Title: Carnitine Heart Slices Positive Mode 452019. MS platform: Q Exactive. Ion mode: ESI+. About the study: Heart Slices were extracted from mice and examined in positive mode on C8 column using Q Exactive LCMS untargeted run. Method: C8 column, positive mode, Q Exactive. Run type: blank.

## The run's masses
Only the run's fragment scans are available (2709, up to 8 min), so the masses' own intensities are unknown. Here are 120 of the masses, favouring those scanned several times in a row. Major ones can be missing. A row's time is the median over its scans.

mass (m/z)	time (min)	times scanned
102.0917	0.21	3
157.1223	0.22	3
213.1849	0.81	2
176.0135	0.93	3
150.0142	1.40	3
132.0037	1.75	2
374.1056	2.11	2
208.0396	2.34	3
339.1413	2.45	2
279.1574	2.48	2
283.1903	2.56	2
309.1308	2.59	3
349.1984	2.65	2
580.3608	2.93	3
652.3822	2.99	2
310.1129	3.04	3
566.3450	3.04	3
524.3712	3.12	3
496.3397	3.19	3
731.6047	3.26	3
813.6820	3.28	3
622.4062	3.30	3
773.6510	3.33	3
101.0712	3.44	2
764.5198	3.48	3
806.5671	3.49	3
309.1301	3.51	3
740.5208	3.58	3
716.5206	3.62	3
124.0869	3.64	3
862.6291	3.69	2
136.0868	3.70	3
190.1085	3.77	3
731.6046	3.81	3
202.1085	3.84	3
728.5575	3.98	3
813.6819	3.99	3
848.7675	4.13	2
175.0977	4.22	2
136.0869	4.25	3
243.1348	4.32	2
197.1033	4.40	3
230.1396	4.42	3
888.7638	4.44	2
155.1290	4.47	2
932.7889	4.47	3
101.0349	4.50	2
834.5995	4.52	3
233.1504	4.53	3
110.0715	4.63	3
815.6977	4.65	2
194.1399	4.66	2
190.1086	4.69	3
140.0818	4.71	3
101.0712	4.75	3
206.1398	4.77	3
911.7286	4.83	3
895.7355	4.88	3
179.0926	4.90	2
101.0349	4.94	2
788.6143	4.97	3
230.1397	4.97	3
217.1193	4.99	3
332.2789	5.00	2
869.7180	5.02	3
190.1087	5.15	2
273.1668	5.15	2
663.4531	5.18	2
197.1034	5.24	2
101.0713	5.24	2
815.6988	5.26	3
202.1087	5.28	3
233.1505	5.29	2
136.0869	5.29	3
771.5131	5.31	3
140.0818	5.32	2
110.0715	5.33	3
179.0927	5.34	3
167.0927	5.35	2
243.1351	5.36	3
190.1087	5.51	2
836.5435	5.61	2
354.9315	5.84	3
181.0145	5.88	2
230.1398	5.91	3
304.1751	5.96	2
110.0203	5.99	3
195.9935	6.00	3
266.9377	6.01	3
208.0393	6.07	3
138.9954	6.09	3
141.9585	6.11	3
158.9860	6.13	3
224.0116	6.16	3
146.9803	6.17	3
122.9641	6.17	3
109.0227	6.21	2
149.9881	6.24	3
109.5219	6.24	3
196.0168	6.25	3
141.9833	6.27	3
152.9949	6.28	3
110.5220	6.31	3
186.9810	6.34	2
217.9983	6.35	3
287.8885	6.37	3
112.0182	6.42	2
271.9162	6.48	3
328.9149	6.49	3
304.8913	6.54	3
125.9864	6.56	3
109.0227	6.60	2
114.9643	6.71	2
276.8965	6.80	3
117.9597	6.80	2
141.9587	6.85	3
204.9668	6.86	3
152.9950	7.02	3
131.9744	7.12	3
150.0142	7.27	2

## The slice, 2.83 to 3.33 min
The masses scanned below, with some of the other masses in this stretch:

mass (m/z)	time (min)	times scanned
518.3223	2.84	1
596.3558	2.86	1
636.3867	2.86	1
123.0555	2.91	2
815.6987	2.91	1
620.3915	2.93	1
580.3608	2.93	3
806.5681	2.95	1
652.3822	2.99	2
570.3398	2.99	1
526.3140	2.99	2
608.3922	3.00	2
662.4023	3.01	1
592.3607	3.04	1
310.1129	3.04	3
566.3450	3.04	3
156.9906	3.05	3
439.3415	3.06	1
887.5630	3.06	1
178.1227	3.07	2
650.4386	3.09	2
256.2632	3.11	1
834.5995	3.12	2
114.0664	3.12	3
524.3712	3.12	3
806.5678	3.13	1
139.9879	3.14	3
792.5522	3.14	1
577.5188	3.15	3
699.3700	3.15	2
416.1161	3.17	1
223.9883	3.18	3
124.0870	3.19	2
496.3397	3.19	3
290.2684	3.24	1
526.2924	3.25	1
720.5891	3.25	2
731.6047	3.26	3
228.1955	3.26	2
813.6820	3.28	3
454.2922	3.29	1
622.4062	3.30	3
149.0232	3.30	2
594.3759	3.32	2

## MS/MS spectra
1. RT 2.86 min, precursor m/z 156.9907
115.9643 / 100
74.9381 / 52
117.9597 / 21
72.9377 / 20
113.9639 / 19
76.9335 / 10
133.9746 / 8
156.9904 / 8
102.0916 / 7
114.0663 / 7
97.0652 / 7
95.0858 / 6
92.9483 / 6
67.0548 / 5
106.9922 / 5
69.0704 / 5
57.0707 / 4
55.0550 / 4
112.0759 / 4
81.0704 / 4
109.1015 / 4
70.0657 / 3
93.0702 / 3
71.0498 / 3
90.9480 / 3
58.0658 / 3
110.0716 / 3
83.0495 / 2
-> Likely inorganic or metal-containing ion. A better scan would help confirm this. Confidence 0.78.

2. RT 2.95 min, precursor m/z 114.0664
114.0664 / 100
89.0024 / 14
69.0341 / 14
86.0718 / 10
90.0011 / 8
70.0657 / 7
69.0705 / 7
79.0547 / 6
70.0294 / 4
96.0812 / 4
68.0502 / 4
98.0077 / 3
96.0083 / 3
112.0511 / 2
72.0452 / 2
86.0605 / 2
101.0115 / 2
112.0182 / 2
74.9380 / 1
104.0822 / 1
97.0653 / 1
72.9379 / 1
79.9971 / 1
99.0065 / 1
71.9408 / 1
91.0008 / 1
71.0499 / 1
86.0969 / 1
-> Ion C4H8N3O+, likely [M+H]+ of C4H7N3O; structure open.

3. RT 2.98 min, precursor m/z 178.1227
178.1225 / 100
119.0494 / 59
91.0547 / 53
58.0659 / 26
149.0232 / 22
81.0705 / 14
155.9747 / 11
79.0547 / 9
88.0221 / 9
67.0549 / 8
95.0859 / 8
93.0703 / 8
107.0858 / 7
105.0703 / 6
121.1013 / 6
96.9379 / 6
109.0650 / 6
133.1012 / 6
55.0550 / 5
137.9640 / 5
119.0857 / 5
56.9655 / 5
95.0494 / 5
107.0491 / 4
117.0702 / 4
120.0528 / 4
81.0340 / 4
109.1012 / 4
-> Ion C11H16NO+, likely [M]+ of C11H16NO; structure open. Confidence 0.82.
Candidates for C11H16NO [M]+, with the chance of each: 0.24 (2-formylphenyl)methyl-trimethylazanium, C[N+](C)(C)Cc1ccccc1C=O; 0.10 trimethyl(phenacyl)azanium, C[N+](C)(C)CC(=O)c1ccccc1; 0.66 something else

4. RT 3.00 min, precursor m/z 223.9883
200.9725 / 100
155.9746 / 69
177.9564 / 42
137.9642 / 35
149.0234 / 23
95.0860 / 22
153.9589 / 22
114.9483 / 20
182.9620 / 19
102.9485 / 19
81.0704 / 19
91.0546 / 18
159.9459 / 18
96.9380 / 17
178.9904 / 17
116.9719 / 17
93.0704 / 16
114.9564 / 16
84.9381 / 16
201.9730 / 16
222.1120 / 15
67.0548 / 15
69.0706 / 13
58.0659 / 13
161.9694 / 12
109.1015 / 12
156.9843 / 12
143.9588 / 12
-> Likely inorganic or metal-containing ion. A better scan would help confirm this. Confidence 0.78.

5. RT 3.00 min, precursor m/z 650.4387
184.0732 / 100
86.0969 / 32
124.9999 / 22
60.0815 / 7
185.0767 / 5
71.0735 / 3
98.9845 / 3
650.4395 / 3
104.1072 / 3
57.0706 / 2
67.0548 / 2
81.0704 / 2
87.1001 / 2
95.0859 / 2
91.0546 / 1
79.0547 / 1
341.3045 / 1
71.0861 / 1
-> Probably PC 25:1;O, C33H65NO9P, as [M]+. Confidence 0.70.

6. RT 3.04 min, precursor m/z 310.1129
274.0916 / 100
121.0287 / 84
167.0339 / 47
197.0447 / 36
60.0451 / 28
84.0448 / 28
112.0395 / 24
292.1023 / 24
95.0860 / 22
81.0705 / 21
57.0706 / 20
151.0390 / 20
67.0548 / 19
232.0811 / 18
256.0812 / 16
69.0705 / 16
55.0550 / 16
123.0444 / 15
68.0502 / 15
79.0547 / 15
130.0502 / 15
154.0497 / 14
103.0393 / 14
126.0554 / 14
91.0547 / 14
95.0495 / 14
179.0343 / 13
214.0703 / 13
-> [M+H]+ of C11H19NO9; probably N-acetylneuraminate, CC(=O)NC1C(O)CC(O)(C(=O)O)OC1C(O)C(O)CO or a near isomer. Confidence 0.74.
Candidates for C11H19NO9 [M+H]+, with the chance of each: 0.33 N-acetylneuraminate, CC(=O)NC1C(O)CC(O)(C(=O)O)OC1C(O)C(O)CO; 0.06 Aceneuramic acid, CC(=O)NC(C(O)CC(=O)C(=O)O)C(O)C(O)C(O)CO; 0.61 something else

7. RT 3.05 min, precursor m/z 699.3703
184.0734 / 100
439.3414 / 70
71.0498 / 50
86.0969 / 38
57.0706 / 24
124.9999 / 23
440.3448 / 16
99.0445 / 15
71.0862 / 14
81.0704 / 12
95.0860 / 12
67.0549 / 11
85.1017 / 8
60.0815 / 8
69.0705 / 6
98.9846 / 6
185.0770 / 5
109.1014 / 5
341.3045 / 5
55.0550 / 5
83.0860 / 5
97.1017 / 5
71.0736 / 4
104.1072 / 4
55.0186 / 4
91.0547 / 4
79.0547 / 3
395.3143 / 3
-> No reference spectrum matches. Formula: undetermined. By mass alone: 99.0445 C5H7O2+, 86.0969 C5H12N+, 71.0862 C5H11+, 71.0498 C4H7O+, 57.0706 C4H9+.

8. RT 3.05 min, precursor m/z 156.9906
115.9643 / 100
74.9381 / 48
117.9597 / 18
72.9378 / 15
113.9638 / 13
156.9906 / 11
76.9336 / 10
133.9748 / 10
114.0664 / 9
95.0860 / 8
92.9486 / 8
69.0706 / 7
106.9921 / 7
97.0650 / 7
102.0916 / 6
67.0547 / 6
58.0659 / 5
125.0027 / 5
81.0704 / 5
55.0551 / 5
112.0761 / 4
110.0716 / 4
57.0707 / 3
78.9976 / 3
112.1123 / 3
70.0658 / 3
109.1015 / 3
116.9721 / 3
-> Likely inorganic or metal-containing ion. A better scan would help confirm this. Confidence 0.78.

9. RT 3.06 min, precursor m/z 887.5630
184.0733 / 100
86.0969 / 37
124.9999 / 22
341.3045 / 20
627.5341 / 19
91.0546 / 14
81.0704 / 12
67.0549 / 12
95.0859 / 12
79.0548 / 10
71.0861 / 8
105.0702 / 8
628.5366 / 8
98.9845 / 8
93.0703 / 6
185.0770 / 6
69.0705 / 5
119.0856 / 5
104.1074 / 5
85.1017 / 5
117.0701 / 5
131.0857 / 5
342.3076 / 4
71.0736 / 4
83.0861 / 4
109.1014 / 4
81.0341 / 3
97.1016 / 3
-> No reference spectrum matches. Formula: undetermined. By mass alone: 95.0859 C7H11+, 91.0546 C7H7+, 86.0969 C5H12N+, 81.0704 C6H9+, 67.0549 C5H7+.

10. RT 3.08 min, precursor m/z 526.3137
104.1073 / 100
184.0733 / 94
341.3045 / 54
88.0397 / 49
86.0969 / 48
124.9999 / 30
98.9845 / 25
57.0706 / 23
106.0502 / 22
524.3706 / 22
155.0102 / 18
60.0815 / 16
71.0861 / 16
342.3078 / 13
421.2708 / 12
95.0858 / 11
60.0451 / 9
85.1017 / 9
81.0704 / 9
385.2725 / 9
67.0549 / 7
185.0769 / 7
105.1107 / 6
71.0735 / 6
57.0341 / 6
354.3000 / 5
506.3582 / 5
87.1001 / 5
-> A weak lead: LPS 18:0, C24H48NO9P, [M+H]+. Confidence 0.89.

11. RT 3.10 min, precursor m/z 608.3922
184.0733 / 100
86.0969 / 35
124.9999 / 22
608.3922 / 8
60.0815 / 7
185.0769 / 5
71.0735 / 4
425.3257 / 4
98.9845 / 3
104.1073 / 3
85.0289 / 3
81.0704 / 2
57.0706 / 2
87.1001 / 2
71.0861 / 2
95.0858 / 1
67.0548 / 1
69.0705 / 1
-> A weak lead: PC 22:1;O, C30H58NO9P, [M+H]+. Confidence 0.72.

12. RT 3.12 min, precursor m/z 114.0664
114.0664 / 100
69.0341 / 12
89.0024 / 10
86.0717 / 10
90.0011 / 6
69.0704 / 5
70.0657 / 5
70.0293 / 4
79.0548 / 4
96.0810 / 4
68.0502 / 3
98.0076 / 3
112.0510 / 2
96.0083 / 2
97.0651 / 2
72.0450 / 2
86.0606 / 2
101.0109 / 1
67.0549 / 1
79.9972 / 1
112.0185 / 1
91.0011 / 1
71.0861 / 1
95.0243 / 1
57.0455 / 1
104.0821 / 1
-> Ion C4H8N3O+, likely [M+H]+ of C4H7N3O; structure open.

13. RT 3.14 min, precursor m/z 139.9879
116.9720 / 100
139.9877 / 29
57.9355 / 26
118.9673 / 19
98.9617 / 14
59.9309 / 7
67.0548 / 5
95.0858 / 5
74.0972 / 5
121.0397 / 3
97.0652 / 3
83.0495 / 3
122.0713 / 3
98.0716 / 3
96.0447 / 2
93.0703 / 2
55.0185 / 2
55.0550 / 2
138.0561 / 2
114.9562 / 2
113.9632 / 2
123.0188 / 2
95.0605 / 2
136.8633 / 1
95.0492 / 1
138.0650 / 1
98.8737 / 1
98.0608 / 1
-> Likely inorganic or metal-containing ion. Confidence 0.80.

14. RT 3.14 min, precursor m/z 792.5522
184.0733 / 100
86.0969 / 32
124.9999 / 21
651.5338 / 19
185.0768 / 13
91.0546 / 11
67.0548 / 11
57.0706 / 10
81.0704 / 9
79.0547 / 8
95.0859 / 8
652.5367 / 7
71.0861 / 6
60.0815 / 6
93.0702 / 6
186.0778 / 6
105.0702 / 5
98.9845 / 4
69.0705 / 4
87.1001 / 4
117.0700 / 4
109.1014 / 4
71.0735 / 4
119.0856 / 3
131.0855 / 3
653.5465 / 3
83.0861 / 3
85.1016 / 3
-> Ion formula probably C45H79NO8P+. Confidence 0.85. Class: Glycerophospholipids.

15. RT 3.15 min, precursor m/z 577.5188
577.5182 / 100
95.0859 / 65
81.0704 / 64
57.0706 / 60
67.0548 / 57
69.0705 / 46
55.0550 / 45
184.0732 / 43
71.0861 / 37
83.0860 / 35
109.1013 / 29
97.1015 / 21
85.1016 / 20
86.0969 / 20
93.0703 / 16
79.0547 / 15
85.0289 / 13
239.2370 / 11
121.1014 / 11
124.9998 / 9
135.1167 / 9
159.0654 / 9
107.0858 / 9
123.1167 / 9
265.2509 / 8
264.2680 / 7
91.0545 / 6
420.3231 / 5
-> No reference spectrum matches. Formula: undetermined. By mass alone: 95.0859 C7H11+, 81.0704 C6H9+, 69.0705 C5H9+, 67.0548 C5H7+, 57.0706 C4H9+.

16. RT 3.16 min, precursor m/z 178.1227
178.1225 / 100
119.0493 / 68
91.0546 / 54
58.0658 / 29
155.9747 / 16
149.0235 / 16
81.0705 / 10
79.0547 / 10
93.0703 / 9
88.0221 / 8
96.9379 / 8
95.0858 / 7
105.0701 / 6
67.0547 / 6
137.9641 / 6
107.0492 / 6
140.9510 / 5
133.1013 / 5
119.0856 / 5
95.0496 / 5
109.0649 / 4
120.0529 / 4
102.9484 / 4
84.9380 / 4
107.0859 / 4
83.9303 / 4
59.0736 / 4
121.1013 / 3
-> Tentatively (2-formylphenyl)methyl-trimethylazanium, C[N+](C)(C)Cc1ccccc1C=O (C11H16NO, [M]+). Confidence 0.67.
Candidates for C11H16NO [M]+, with the chance of each: 0.67 (2-formylphenyl)methyl-trimethylazanium, C[N+](C)(C)Cc1ccccc1C=O; 0.06 (4-formylphenyl)methyl-trimethylazanium, C[N+](C)(C)Cc1ccc(C=O)cc1; 0.04 trimethyl(phenacyl)azanium, C[N+](C)(C)CC(=O)c1ccccc1; 0.04 (3-formylphenyl)methyl-trimethylazanium, C[N+](C)(C)Cc1cccc(C=O)c1; 0.19 something else

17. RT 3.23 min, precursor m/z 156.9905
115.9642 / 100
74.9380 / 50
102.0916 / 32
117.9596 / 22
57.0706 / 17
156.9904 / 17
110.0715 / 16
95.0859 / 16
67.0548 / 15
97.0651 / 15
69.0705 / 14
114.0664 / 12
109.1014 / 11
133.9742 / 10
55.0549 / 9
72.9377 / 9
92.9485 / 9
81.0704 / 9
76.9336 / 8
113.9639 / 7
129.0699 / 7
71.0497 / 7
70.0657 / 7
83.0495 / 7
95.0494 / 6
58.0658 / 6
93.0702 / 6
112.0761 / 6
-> Likely inorganic or metal-containing ion. A better scan would help confirm this. Confidence 0.78.

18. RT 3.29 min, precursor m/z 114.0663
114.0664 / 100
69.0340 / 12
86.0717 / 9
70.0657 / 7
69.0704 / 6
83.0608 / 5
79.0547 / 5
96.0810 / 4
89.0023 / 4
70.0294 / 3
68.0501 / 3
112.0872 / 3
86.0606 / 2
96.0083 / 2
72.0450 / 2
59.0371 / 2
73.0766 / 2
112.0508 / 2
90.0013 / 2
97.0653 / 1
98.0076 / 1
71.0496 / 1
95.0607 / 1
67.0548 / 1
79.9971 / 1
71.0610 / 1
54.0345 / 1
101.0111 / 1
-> Ion C4H8N3O+, likely [M+H]+ of C4H7N3O; structure open.

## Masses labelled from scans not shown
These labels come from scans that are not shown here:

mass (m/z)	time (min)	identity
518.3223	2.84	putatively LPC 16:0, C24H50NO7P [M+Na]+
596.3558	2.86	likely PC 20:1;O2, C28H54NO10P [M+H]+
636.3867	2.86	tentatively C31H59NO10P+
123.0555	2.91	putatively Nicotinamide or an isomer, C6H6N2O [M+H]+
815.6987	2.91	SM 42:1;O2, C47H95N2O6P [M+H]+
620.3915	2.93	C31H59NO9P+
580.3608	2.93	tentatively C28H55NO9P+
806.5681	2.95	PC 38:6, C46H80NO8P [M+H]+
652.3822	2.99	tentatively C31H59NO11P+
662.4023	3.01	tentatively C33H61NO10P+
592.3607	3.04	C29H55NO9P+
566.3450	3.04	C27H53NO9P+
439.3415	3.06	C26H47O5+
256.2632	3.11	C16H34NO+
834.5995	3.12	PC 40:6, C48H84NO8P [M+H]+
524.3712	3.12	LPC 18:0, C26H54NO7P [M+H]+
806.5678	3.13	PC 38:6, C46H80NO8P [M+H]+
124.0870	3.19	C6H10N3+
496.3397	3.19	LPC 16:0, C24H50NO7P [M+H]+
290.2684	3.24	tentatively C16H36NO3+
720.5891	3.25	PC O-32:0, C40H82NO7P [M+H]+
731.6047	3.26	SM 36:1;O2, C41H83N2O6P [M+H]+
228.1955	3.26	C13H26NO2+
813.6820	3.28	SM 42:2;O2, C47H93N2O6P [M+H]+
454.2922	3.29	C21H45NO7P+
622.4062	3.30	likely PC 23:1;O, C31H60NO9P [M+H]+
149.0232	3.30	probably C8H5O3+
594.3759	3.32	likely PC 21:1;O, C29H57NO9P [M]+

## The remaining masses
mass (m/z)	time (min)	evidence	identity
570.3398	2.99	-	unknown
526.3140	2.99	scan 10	tentatively LPS 18:0, C24H48NO9P [M+H]+
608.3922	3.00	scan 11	tentatively PC 22:1;O, C30H58NO9P [M+H]+
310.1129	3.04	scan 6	likely N-acetylneuraminate or an isomer, C11H19NO9 [M+H]+
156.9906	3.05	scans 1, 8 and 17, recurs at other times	probably an inorganic or metal-containing ion (perhaps background, or a peak's tail)
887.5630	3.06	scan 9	unknown
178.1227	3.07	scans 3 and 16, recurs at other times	tentatively (2-formylphenyl)methyl-trimethylazanium, C11H16NO [M]+ (perhaps background, or a peak's tail)
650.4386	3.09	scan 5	likely PC 25:1;O, C33H65NO9P [M]+
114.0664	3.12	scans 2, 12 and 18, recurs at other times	probably C4H7N3O [M+H]+ (perhaps background, or a peak's tail)
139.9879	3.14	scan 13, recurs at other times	probably an inorganic or metal-containing ion (perhaps background, or a peak's tail)
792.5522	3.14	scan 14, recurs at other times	tentatively C45H79NO8P+ (perhaps background, or a peak's tail)
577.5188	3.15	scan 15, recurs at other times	unknown (perhaps background, or a peak's tail)
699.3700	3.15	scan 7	unknown
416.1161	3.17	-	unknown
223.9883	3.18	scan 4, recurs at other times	probably an inorganic or metal-containing ion (perhaps background, or a peak's tail)
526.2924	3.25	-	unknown